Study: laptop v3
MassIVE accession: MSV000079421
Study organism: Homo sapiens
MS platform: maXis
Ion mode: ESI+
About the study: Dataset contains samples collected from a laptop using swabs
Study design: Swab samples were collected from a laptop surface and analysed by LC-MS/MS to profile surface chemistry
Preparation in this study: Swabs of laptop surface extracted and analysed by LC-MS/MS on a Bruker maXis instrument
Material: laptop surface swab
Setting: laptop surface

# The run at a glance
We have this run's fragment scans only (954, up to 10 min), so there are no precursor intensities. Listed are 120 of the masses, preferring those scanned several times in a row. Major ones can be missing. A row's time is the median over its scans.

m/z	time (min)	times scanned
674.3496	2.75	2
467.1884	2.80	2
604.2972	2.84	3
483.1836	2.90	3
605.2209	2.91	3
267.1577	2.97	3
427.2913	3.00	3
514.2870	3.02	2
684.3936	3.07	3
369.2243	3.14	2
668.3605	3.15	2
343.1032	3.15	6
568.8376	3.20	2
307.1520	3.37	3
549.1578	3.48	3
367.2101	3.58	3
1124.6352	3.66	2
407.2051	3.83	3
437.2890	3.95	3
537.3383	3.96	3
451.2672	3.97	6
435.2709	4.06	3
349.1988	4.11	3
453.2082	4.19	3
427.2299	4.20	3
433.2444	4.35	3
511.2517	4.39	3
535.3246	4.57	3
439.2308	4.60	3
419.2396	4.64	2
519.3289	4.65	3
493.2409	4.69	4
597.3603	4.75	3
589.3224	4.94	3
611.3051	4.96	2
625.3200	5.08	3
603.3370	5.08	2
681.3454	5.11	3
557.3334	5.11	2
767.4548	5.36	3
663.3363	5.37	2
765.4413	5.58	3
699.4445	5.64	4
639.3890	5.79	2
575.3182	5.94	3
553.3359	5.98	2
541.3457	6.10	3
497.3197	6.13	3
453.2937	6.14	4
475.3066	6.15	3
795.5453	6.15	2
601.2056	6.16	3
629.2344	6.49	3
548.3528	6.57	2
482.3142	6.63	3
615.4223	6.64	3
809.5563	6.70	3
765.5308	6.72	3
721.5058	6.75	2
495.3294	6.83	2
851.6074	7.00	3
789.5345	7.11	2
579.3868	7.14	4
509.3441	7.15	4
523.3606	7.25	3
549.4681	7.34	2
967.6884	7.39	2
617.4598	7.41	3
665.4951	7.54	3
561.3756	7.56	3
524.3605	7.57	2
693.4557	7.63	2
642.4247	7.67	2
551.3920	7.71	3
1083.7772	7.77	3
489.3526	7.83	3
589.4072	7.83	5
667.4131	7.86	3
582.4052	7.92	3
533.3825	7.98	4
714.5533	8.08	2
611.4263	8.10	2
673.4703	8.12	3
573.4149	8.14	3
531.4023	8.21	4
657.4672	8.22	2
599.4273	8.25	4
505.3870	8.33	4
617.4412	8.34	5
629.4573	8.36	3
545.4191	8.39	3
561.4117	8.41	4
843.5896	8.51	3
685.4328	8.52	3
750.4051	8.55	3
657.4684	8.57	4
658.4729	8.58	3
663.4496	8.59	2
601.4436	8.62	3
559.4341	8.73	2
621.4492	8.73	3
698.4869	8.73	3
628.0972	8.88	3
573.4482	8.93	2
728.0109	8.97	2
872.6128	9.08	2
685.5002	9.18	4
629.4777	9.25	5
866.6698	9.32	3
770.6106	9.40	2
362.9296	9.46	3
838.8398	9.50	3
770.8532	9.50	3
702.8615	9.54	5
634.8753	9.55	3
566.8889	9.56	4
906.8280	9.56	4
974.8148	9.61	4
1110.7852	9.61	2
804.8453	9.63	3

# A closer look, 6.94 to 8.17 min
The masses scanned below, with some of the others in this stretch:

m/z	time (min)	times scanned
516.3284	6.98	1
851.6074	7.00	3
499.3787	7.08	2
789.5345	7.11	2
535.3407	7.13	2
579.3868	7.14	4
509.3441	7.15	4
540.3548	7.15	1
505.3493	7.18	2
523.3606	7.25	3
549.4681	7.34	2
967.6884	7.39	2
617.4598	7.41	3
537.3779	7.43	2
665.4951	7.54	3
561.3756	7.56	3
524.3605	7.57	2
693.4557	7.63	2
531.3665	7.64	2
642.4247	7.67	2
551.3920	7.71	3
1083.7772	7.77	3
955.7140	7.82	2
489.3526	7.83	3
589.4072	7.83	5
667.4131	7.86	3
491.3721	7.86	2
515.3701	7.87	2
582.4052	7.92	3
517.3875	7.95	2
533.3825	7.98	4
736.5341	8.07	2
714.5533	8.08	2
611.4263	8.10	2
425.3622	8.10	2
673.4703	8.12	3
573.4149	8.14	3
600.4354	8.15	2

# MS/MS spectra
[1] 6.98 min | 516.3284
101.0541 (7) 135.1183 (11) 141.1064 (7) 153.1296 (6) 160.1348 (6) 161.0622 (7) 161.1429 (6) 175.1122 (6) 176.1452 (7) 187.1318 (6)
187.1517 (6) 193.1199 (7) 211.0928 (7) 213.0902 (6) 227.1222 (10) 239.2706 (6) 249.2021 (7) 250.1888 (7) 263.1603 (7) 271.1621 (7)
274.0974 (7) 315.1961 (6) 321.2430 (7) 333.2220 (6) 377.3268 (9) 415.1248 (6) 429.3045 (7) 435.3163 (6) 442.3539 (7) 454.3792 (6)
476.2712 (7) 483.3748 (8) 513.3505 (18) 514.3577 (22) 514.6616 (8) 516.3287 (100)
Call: Best ion formula, uncertain: C28H47NNaO6+. A better scan would help confirm this.

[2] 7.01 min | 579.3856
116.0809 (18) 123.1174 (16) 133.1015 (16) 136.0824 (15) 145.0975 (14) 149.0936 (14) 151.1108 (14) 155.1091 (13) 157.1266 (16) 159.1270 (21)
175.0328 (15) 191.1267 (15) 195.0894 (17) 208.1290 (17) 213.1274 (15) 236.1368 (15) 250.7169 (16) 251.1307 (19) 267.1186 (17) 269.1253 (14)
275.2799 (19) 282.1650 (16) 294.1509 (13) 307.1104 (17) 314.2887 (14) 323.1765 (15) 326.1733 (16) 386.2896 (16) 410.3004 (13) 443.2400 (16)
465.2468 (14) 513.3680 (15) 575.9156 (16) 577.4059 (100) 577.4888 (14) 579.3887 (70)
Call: Small ions: 133.1015 C10H13+, 123.1174 C9H15+, 116.0809 C4H10N3O+. No confident formula. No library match.

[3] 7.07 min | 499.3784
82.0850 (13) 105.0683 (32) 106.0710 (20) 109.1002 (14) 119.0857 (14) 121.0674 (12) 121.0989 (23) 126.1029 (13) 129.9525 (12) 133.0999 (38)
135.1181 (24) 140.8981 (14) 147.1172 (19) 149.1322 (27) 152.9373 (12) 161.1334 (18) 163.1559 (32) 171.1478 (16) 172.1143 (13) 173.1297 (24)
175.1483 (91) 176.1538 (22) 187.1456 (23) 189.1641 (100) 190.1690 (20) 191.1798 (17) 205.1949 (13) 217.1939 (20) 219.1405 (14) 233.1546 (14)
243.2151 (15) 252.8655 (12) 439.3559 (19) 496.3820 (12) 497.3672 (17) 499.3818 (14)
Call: Neutral losses: C2H4O2 to 439.3559. Ion formula C32H51O4+; adduct and structure open.

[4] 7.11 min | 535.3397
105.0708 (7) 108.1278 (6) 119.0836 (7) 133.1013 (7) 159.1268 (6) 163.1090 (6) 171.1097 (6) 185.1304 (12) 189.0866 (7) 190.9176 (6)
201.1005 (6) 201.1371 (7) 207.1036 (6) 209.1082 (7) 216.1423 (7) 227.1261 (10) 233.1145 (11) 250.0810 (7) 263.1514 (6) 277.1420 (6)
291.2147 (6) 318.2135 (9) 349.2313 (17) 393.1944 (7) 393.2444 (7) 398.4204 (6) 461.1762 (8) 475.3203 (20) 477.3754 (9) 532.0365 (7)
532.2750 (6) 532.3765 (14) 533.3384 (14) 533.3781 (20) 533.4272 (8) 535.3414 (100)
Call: Neutral losses: C2H4O2 to 475.3203. Best ion formula, uncertain: C32H48NaO5+.

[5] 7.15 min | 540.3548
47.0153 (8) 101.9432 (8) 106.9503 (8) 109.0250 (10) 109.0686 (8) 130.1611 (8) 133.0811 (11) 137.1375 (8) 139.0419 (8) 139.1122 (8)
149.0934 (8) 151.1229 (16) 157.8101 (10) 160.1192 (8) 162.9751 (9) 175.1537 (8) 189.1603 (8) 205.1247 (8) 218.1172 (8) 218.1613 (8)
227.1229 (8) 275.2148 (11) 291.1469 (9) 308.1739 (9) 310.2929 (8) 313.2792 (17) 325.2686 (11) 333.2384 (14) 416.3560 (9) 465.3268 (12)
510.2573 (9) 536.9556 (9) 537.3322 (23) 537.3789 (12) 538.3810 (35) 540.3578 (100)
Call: Small ions: 151.1229 C9H15N2+, 139.1122 C9H15O+. No confident formula. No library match.

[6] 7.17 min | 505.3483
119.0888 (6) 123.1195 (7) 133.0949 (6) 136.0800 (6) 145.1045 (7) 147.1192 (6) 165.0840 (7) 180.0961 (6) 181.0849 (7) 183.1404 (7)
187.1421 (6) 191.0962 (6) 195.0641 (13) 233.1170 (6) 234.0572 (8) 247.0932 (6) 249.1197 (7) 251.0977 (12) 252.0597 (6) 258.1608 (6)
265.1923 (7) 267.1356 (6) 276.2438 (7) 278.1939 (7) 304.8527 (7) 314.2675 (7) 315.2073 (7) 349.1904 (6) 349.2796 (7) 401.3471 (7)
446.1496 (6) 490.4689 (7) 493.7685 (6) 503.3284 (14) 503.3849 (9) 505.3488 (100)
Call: Best ion formula, uncertain: C28H50NaO6+. This ion alone may not settle the call.

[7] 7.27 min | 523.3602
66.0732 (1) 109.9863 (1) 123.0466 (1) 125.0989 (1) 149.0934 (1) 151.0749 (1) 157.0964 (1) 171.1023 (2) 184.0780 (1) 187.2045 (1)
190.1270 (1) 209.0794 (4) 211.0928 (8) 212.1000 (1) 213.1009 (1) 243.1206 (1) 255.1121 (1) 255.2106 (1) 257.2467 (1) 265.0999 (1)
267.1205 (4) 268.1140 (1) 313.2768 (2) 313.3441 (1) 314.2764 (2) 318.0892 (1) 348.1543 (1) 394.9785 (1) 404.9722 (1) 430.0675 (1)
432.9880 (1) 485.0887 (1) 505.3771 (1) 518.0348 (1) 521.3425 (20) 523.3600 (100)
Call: Ion formula C28H52NaO7+; adduct and structure open.

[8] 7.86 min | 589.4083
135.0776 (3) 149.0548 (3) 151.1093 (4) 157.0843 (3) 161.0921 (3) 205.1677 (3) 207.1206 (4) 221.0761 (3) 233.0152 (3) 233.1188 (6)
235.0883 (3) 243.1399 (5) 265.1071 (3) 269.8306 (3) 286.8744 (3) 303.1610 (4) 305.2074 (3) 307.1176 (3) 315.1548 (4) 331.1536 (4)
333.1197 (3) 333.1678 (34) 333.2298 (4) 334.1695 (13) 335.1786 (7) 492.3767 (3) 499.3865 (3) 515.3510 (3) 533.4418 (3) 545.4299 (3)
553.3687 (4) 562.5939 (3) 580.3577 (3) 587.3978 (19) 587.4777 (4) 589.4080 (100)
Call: Peaks explained: 333.1678 C19H25O5+, 331.1536 C19H23O5+, 307.1176 C16H19O6+, 265.1071 C14H17O5+. Best ion formula, uncertain: C35H57O7+.

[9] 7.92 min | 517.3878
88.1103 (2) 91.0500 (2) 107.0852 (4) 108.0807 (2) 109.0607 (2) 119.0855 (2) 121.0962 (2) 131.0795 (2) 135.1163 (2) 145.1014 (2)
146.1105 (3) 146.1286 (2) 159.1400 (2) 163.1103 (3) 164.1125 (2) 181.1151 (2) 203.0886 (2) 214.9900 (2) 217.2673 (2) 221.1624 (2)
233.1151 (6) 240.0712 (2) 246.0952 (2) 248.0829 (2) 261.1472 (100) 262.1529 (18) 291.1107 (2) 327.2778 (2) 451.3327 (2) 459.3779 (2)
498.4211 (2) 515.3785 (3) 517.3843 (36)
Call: C30H54NaO5+; most likely C30H54O5 as [M+Na]+. No structure assigned.

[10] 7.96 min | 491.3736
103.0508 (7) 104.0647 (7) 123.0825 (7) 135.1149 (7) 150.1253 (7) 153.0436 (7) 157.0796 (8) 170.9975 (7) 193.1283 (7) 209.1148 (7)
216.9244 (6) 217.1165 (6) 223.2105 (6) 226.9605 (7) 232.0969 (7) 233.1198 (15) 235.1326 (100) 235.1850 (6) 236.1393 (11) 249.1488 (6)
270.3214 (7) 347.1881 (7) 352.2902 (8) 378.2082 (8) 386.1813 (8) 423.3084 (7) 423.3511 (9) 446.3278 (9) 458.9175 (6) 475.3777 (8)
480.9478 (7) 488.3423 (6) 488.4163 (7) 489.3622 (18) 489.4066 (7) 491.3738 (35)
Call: Ion formula C30H51O5+; adduct and structure open.

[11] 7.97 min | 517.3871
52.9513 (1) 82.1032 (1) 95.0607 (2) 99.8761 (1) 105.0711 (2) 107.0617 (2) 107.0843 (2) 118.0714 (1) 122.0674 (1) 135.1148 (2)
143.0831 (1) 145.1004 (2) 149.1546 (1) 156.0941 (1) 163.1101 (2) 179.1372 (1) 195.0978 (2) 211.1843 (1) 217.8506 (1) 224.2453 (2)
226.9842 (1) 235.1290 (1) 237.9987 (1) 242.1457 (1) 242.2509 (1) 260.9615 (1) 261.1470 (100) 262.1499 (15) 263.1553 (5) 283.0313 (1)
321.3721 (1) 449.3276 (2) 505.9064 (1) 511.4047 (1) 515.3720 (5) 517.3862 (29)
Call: C30H54NaO5+; most likely C30H54O5 as [M+Na]+. No structure assigned.

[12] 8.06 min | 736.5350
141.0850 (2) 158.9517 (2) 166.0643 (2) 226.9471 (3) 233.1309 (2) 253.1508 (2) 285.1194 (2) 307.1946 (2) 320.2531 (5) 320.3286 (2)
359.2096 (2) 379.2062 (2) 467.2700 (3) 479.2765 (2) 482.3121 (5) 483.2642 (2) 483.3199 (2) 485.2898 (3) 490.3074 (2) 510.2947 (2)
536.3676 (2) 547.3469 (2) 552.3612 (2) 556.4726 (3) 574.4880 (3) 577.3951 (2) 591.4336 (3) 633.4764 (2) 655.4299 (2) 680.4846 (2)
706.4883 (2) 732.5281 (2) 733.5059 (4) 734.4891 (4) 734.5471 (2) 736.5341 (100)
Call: Neutral losses: C6H12O6 to 556.4726. Ion formula C40H75NNaO9+; adduct and structure open. This ion alone may not settle the call.

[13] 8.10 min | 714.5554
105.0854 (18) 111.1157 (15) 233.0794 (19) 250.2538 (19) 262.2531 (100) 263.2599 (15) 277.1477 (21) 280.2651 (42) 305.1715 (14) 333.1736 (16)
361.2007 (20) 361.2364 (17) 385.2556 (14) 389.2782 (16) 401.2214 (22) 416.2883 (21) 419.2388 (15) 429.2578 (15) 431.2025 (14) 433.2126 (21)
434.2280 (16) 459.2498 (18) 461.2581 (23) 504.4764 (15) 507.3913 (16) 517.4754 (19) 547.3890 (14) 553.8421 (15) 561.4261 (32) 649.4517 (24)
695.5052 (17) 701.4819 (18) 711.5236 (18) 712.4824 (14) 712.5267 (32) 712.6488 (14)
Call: Ion formula C40H76NO9+; adduct and structure open. A better scan would help confirm this.

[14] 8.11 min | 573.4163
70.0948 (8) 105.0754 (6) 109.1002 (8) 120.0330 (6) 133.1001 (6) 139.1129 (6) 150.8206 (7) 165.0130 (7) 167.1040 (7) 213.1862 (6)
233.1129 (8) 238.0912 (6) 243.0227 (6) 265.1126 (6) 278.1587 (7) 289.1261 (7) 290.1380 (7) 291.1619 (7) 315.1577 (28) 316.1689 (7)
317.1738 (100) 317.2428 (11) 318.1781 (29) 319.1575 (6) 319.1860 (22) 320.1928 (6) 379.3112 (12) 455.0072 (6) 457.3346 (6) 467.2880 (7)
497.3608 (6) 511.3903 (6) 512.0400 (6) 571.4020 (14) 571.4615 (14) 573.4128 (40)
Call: C33H58NaO6+; most likely C33H58O6 as [M+Na]+. No structure assigned. A better scan would help confirm this.

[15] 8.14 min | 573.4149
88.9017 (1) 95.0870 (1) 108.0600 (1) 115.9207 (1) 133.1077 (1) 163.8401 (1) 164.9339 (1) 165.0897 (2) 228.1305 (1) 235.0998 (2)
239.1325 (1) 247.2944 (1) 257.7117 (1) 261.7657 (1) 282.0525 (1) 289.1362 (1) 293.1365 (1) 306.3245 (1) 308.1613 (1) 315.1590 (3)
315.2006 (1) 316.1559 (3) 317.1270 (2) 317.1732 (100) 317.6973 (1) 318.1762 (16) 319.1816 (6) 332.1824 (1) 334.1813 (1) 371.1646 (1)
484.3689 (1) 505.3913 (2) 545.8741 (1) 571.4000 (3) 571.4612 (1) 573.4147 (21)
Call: C33H58NaO6+; most likely C33H58O6 as [M+Na]+. No structure assigned.

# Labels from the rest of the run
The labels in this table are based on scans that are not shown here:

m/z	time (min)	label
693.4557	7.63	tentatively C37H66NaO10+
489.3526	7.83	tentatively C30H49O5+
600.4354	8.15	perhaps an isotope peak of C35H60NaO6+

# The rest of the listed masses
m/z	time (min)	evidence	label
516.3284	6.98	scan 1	tentatively C28H47NNaO6+
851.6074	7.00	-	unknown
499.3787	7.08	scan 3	probably C32H51O4+
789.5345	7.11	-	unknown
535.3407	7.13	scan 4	tentatively C32H48NaO5+
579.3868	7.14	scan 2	unknown
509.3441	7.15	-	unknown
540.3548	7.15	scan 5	unknown
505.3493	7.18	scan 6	tentatively C28H50NaO6+
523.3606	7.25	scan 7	probably C28H52NaO7+
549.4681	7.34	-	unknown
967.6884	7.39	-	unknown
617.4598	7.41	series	probably a PEG-type polymer or detergent, in a series with steps of C2H4O
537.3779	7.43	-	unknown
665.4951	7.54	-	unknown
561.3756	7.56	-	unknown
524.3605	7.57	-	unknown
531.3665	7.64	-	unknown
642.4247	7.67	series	probably a PEG-type polymer or detergent, in a series with steps of C2H4O
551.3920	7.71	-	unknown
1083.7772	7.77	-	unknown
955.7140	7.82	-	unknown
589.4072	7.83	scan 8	tentatively C35H57O7+
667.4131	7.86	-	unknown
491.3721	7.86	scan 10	C30H51O5+
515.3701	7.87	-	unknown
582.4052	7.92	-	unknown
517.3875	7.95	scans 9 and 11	probably C30H54O5 [M+Na]+
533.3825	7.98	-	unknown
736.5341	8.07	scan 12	probably C40H75NNaO9+
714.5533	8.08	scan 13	probably C40H76NO9+
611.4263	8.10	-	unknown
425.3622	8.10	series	probably a PEG-type polymer or detergent, in a series with steps of C2H4O
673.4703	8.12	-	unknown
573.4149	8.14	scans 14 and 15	probably C33H58O6 [M+Na]+